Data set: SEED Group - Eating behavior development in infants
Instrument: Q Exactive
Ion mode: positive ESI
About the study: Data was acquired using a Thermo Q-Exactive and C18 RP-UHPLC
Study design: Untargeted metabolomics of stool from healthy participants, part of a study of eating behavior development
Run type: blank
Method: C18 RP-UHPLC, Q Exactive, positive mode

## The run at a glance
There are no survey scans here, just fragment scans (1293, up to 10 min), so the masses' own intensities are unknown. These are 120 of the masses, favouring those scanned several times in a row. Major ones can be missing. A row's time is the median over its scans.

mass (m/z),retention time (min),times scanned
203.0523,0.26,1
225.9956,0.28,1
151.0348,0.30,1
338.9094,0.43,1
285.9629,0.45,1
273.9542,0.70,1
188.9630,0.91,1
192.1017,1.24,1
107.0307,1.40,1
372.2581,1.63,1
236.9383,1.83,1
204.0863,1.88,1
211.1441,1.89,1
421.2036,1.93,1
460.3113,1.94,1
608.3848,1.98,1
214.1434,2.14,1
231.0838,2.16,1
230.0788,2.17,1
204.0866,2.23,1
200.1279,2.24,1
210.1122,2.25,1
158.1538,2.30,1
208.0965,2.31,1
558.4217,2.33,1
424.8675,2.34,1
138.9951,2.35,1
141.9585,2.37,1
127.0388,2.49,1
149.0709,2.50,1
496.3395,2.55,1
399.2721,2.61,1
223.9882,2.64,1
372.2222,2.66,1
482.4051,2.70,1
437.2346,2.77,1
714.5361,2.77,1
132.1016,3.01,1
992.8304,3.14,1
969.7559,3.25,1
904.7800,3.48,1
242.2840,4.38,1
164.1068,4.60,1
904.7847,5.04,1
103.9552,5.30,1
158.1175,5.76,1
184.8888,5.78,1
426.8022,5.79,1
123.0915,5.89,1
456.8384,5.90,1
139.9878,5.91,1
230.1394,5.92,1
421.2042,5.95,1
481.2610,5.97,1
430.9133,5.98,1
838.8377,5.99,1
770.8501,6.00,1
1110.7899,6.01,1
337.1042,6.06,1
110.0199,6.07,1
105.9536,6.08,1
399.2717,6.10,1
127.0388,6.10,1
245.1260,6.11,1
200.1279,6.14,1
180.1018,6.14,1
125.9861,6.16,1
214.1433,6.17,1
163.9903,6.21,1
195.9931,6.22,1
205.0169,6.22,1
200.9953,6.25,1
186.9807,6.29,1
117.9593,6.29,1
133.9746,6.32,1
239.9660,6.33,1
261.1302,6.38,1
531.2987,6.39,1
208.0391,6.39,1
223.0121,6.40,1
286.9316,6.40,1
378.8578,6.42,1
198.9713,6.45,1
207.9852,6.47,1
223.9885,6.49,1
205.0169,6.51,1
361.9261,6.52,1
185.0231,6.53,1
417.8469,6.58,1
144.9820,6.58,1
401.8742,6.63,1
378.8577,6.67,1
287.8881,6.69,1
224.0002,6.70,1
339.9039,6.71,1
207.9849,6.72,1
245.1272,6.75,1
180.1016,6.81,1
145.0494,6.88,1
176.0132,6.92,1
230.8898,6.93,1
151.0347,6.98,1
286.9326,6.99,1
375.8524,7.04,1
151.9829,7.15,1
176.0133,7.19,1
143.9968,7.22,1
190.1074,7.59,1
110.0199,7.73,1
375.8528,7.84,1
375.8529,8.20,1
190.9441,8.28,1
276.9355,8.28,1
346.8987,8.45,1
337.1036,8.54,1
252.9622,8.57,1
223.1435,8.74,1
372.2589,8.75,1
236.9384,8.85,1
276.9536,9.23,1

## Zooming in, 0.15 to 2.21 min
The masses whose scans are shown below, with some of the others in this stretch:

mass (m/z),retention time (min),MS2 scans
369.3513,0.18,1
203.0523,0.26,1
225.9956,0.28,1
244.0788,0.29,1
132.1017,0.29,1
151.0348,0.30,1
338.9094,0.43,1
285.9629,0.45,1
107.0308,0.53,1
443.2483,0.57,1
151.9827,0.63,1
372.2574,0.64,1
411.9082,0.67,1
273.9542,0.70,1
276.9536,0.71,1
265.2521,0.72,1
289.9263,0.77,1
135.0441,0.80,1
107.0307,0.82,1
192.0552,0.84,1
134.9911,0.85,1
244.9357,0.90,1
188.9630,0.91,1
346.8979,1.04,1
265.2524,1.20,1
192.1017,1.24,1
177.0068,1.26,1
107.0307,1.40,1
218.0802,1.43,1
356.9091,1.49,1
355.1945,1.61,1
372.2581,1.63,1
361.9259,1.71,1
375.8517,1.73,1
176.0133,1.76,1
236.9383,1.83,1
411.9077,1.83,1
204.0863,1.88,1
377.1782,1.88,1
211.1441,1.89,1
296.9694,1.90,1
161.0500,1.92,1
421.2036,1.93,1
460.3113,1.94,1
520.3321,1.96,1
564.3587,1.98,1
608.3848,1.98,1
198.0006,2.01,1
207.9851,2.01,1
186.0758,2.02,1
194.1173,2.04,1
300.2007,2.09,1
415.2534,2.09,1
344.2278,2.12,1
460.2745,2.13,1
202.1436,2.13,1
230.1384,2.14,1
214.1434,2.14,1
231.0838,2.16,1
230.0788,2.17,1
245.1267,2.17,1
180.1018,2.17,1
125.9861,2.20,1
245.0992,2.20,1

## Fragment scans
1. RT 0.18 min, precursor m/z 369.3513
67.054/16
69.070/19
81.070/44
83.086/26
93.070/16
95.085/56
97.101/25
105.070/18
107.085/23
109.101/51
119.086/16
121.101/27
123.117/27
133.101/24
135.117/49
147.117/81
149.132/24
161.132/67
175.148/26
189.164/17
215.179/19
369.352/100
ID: Ion formula C27H45+; adduct and structure open. Likely class: Steroids and steroid derivatives.
Fragment ions:
67.054 = C5H7+
69.070 = C5H9+
81.070 = C6H9+
83.086 = C6H11+
93.070 = C7H9+
95.085 = C7H11+
97.101 = C7H13+
105.070 = C8H9+
107.085 = C8H11+
109.101 = C8H13+
119.086 = C9H11+
121.101 = C9H13+
123.117 = C9H15+
133.101 = C10H13+
135.117 = C10H15+
147.117 = C11H15+
149.132 = C11H17+
161.132 = C12H17+
175.148 = C13H19+ (C14H26 lost)
189.164 = C14H21+ (C13H24 lost)
215.179 = C16H23+ (C11H22 lost)
369.352 = C27H45+ (precursor)

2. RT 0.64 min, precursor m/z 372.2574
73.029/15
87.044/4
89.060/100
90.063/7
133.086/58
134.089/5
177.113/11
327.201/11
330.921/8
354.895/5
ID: Likely formula C16H34O8 ([M+NH4]+, ion C16H38NO8+). Likely class: Organooxygen compounds.
Fragment ions:
73.029 = C3H5O2+
87.044 = C4H7O2+
89.060 = C4H9O2+
133.086 = C6H13O3+
177.113 = C8H17O4+
327.201 = C14H31O8+ (C2H7N lost)

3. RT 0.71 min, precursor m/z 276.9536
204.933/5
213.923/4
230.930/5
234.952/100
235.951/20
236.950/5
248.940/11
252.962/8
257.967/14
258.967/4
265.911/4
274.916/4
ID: Reads as inorganic or metal-containing ion.

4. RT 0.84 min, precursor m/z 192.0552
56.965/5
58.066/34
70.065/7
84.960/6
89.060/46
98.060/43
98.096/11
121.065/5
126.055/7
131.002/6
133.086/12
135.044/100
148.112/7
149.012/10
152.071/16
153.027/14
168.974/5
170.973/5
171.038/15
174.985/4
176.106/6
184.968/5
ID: Low-mass fragments fit 98.060 C5H8NO+, 89.060 C4H9O2+, 70.065 C4H8N+, 58.066 C3H8N+. Commonly read as 89.060 (polyethylene glycol unit), though other structures fit.

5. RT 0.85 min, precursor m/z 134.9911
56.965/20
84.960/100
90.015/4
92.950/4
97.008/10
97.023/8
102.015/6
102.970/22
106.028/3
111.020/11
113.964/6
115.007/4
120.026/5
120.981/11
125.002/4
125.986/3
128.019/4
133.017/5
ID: Reads as inorganic or metal-containing ion. A better scan would help confirm this.

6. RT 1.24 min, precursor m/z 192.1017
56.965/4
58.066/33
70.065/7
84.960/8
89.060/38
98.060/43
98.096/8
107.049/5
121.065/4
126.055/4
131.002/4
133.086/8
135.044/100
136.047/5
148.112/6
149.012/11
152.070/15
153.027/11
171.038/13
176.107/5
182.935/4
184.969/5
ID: Ion formula C11H14NO2+; adduct and structure open.
Fragment ions:
58.066 = C3H8N+ (C8H6O2 lost)
70.065 = C4H8N+ (C7H6O2 lost)
98.060 = C5H8NO+ (C6H6O lost)
107.049 = C7H7O+ (C4H7NO lost)
121.065 = C8H9O+ (C3H5NO lost)
126.055 = C6H8NO2+ (C5H6 lost)
135.044 = C8H7O2+ (C3H7N lost)
148.112 = C10H14N+ (CO2 lost)
152.070 = C8H10NO2+ (C3H4 lost)

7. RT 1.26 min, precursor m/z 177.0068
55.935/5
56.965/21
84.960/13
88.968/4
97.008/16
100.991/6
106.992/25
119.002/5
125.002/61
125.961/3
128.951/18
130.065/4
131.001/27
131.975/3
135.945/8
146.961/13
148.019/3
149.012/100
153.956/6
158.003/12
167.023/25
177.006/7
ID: Probably not a sample metabolite as such: calcium adduct ion, CaC4H9O5+.

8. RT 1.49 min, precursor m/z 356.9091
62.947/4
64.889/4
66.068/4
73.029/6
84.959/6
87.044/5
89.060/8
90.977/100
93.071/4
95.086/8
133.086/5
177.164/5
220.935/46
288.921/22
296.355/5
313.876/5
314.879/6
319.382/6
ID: Low-mass fragments fit 133.086 C6H13O3+, 95.086 C7H11+, 89.060 C4H9O2+, 73.029 C3H5O2+.

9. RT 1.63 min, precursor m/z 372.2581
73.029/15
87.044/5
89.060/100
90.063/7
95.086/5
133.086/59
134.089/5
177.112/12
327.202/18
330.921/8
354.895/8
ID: Likely formula C16H34O8 ([M+NH4]+, ion C16H38NO8+). Likely class: Organooxygen compounds.
Fragment ions:
73.029 = C3H5O2+
87.044 = C4H7O2+
89.060 = C4H9O2+
95.086 = C7H11+
133.086 = C6H13O3+
177.112 = C8H17O4+
327.202 = C14H31O8+ (C2H7N lost)

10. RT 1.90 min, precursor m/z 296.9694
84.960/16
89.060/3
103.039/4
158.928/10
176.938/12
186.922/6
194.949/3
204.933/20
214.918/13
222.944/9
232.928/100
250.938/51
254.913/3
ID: Reads as inorganic or metal-containing ion.

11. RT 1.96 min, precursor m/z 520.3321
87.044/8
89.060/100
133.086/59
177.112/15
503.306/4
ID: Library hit: undecaethylene glycol; C22H46O12; [M+NH4]+; OCCOCCOCCOCCOCCOCCOCCOCCOCCOCCOCCO. (Organic oxygen compounds > Organooxygen compounds).
Fragment ions:
87.044 = C4H7O2+
89.060 = C4H9O2+
133.086 = C6H13O3+
177.112 = C8H17O4+
503.306 = C22H47O12+ (NH3 lost)

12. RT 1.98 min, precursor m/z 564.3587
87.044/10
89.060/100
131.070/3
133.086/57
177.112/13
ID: [M+NH4]+, C24H50O13, OCCOCCOCCOCCOCCOCCOCCOCCOCCOCCOCCOCCO, dodecaethylene glycol [level 2]. Compound class: Organic oxygen compounds > Organooxygen compounds.
Fragment ions:
87.044 = C4H7O2+
89.060 = C4H9O2+
131.070 = C6H11O3+
133.086 = C6H13O3+
177.112 = C8H17O4+

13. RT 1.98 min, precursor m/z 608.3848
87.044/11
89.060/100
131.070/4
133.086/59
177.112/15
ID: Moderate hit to HO-PEG13-OH, C(COCCOCCOCCOCCOCCOCCOCCOCCO)OCCOCCOCCOCCO; C26H54O14 as [M+NH4]+. The formula is firmer than the structure.
Fragment ions:
87.044 = C4H7O2+
89.060 = C4H9O2+
133.086 = C6H13O3+
177.112 = C8H17O4+

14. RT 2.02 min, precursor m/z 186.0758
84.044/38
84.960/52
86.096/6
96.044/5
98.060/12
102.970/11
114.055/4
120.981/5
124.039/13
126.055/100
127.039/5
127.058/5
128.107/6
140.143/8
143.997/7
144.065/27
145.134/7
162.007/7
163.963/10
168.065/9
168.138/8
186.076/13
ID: Ion formula C8H12NO4+; adduct and structure open.
Fragment ions:
84.044 = C4H6NO+ (C4H6O3 lost)
86.096 = C5H12N+ (C3O4 lost)
96.044 = C5H6NO+ (C3H6O3 lost)
98.060 = C5H8NO+ (C3H4O3 lost)
114.055 = C5H8NO2+ (C3H4O2 lost)
124.039 = C6H6NO2+ (C2H6O2 lost)
126.055 = C6H8NO2+ (C2H4O2 lost)
127.039 = C6H7O3+ (C2H5NO lost)
144.065 = C6H10NO3+ (C2H2O lost)
168.065 = C8H10NO3+ (H2O lost)
186.076 = C8H12NO4+ (precursor)
Structure candidates for C8H13NO5 [M+H-H2O]+, most likely first:
CC(=O)NC1C2OCC(O2)C(O)C1O: 16%
something else: 84%

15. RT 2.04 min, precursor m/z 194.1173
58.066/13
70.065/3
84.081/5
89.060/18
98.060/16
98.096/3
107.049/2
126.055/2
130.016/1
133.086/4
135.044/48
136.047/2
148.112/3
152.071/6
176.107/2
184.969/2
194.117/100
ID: Ion formula C11H16NO2+; adduct and structure open.
Fragment ions:
58.066 = C3H8N+ (C8H8O2 lost)
70.065 = C4H8N+ (C7H8O2 lost)
84.081 = C5H10N+ (C6H6O2 lost)
98.060 = C5H8NO+ (C6H8O lost)
98.096 = C6H12N+ (C5H4O2 lost)
126.055 = C6H8NO2+ (C5H8 lost)
135.044 = C8H7O2+ (C3H9N lost)
148.112 = C10H14N+ (CH2O2 lost)
152.071 = C8H10NO2+ (C3H6 lost)
194.117 = C11H16NO2+ (precursor)
Structure candidates for C11H16NO2 [M]+, most likely first:
C[N+](C)(C)CC(=O)c1ccc(O)cc1 (in silico): 6%
(4-carboxyphenyl)methyl-trimethylazanium, C[N+](C)(C)Cc1ccc(C(=O)O)cc1: 4%
something else: 90%

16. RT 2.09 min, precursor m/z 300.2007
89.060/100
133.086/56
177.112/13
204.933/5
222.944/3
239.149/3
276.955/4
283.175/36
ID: [M+NH4]+ of C12H26O7: Hexaethylene glycol, OCCOCCOCCOCCOCCOCCO. Likely class: Organooxygen compounds.
Fragment ions:
89.060 = C4H9O2+
133.086 = C6H13O3+
283.175 = C12H27O7+ (NH3 lost)
Structure candidates for C12H26O7 [M+NH4]+, most likely first:
Hexaethylene glycol, OCCOCCOCCOCCOCCOCCO: 94%
something else: 6%

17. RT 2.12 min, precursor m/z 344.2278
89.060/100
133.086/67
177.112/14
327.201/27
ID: [M+NH4]+ of C14H30O8: heptaethylene glycol, OCCOCCOCCOCCOCCOCCOCCO. Likely class: Organooxygen compounds.
Fragment ions:
89.060 = C4H9O2+
133.086 = C6H13O3+
177.112 = C8H17O4+
327.201 = C14H31O8+ (NH3 lost)
Structure candidates for C14H30O8 [M+NH4]+, most likely first:
heptaethylene glycol, OCCOCCOCCOCCOCCOCCOCCO: 96%
something else: 4%

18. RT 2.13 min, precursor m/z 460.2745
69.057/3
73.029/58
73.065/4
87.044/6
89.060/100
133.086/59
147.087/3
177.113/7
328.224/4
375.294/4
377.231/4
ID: Likely formula C19H38O11 ([M+NH4]+, ion C19H42NO11+). Likely class: Carboxylic acids and derivatives.
Fragment ions:
73.029 = C3H5O2+
87.044 = C4H7O2+
89.060 = C4H9O2+
133.086 = C6H13O3+
177.113 = C8H17O4+
Structure candidates for C19H38O11 [M+NH4]+, most likely first:
O=COCCOCCOCCOCCOCCOCCOCCOCCOCCO (in silico): 21%
something else: 79%

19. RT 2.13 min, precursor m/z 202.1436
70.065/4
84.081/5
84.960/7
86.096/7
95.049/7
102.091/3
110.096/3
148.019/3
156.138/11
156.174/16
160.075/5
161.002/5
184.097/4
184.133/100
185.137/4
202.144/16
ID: Ion formula probably C10H20NO3+.
Fragment ions:
84.081 = C5H10N+ (C5H10O3 lost)
86.096 = C5H12N+ (C5H8O3 lost)
95.049 = C6H7O+
156.138 = C9H18NO+ (CH2O2 lost)
184.133 = C10H18NO2+ (H2O lost)
202.144 = C10H20NO3+ (precursor)

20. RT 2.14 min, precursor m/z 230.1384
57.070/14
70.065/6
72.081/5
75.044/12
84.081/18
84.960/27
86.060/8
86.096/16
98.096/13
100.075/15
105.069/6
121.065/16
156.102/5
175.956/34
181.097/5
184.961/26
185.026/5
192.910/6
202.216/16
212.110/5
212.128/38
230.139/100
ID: Ion formula probably C11H20NO4+.
Fragment ions:
57.070 = C4H9+ (C7H11NO4 lost)
70.065 = C4H8N+ (C7H12O4 lost)
72.081 = C4H10N+ (C7H10O4 lost)
75.044 = C3H7O2+ (C8H13NO2 lost)
84.081 = C5H10N+ (C6H10O4 lost)
86.060 = C4H8NO+ (C7H12O3 lost)
86.096 = C5H12N+ (C6H8O4 lost)
98.096 = C6H12N+ (C5H8O4 lost)
100.075 = C5H10NO+ (C6H10O3 lost)
105.069 = C8H9+
121.065 = C8H9O+
156.102 = C8H14NO2+ (C3H6O2 lost)
212.128 = C11H18NO3+ (H2O lost)
230.139 = C11H20NO4+ (precursor)

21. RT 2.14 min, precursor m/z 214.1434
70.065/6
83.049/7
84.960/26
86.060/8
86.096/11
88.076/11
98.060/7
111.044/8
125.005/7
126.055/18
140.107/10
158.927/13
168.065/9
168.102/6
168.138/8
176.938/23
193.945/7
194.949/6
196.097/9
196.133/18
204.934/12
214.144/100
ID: Ion formula C11H20NO3+; adduct and structure open.
Fragment ions:
70.065 = C4H8N+ (C7H12O3 lost)
83.049 = C5H7O+ (C6H13NO2 lost)
86.060 = C4H8NO+ (C7H12O2 lost)
86.096 = C5H12N+ (C6H8O3 lost)
88.076 = C4H10NO+ (C7H10O2 lost)
98.060 = C5H8NO+ (C6H12O2 lost)
111.044 = C6H7O2+ (C5H13NO lost)
126.055 = C6H8NO2+ (C5H12O lost)
140.107 = C8H14NO+ (C3H6O2 lost)
168.102 = C9H14NO2+ (C2H6O lost)
168.138 = C10H18NO+ (CH2O2 lost)
196.133 = C11H18NO2+ (H2O lost)
214.144 = C11H20NO3+ (precursor)

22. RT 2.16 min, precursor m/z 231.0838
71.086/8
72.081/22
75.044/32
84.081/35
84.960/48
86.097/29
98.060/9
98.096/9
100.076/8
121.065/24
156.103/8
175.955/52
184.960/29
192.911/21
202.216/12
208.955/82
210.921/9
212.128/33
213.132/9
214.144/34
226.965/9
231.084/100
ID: Low-mass fragments fit 121.065 C8H9O+, 100.076 C5H10NO+, 98.060 C5H8NO+, 84.081 C5H10N+, 75.044 C3H7O2+, 72.081 C4H10N+, 71.086 C5H11+. Commonly read as 84.081 (lysine or pipecolate immonium), though other structures fit.

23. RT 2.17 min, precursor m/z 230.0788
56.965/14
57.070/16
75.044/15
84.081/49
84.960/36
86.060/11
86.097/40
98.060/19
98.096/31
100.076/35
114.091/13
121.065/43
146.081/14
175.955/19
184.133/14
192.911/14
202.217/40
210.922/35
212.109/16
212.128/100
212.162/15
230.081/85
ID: Ion formula probably C11H13NNaO3+. This spectrum alone may not be enough to confirm it.

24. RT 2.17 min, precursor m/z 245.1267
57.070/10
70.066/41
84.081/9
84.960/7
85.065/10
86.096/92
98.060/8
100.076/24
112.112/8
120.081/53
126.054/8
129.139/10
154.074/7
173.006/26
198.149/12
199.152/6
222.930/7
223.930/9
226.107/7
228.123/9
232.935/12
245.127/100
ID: Low-mass fragments fit 120.081 C8H10N+, 112.112 C7H14N+, 100.076 C5H10NO+, 98.060 C5H8NO+, 86.096 C5H12N+, 85.065 C5H9O+, 84.081 C5H10N+, 70.066 C4H8N+, 57.070 C4H9+. Commonly read as 120.081 (phenylalanine immonium), 86.096 (leucine or isoleucine immonium), 70.066 (proline immonium), though other structures fit.

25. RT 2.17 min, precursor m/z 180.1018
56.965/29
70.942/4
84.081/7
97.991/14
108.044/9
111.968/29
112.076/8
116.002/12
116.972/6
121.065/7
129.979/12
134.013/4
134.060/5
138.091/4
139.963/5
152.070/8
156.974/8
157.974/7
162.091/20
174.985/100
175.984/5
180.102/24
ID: Likely formula C10H13NO2 ([M+H]+, ion C10H14NO2+). Some main peaks are unassigned, so the spectrum may be mixed.

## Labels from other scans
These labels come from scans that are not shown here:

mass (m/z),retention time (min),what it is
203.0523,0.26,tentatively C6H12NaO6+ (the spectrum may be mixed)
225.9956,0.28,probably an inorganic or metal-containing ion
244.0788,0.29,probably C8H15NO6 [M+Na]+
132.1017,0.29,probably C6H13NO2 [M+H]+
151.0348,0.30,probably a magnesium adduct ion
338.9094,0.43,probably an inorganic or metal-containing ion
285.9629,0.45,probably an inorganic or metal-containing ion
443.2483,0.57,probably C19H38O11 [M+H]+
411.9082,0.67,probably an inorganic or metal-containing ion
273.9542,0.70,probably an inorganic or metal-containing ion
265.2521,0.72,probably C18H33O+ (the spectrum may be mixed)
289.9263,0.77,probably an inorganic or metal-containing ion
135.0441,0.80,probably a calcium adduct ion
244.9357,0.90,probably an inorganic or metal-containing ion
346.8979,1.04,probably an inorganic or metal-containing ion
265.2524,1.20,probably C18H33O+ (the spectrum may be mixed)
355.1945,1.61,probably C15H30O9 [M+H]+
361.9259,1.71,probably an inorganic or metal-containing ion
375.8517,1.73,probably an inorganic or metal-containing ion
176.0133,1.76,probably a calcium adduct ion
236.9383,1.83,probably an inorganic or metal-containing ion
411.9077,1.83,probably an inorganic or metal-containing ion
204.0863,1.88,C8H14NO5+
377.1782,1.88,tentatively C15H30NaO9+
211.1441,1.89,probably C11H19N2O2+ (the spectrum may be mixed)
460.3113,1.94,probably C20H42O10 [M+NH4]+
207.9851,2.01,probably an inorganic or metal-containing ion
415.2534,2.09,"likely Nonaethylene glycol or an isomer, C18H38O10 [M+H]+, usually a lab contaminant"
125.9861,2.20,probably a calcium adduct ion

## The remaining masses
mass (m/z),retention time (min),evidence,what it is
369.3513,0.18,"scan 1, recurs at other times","C27H45+ (perhaps background, or a peak's tail)"
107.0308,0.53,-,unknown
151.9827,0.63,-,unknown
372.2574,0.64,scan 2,probably C16H34O8 [M+NH4]+
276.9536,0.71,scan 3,probably an inorganic or metal-containing ion
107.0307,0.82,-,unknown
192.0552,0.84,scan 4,unknown
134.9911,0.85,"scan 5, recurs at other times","probably an inorganic or metal-containing ion (perhaps background, or a peak's tail)"
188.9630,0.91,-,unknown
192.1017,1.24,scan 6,C11H14NO2+
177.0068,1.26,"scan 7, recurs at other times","probably a calcium adduct ion (perhaps background, or a peak's tail)"
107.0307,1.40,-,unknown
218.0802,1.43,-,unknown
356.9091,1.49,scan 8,unknown
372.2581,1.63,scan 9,probably C16H34O8 [M+NH4]+
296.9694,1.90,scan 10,probably an inorganic or metal-containing ion
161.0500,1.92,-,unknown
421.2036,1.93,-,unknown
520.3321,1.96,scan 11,"putatively undecaethylene glycol, C22H46O12 [M+NH4]+, usually a lab contaminant"
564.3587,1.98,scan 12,"putatively dodecaethylene glycol, C24H50O13 [M+NH4]+, usually a lab contaminant"
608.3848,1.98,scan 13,"tentatively HO-PEG13-OH or an isomer, C26H54O14 [M+NH4]+, usually a lab contaminant"
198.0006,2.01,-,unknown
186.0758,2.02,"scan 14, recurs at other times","C8H12NO4+ (perhaps background, or a peak's tail)"
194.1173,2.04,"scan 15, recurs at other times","C11H16NO2+ (perhaps background, or a peak's tail)"
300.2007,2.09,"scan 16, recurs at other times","Hexaethylene glycol, C12H26O7 [M+NH4]+, usually a lab contaminant (perhaps background, or a peak's tail)"
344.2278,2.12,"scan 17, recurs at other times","heptaethylene glycol, C14H30O8 [M+NH4]+, usually a lab contaminant (perhaps background, or a peak's tail)"
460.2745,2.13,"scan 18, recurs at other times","probably C19H38O11 [M+NH4]+ (perhaps background, or a peak's tail)"
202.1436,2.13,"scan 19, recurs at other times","tentatively C10H20NO3+ (perhaps background, or a peak's tail)"
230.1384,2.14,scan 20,tentatively C11H20NO4+
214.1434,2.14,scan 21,C11H20NO3+
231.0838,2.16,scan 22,unknown
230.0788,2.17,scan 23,tentatively C11H13NNaO3+
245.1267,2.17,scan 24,unknown
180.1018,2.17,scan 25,probably C10H13NO2 [M+H]+ (the spectrum may be mixed)
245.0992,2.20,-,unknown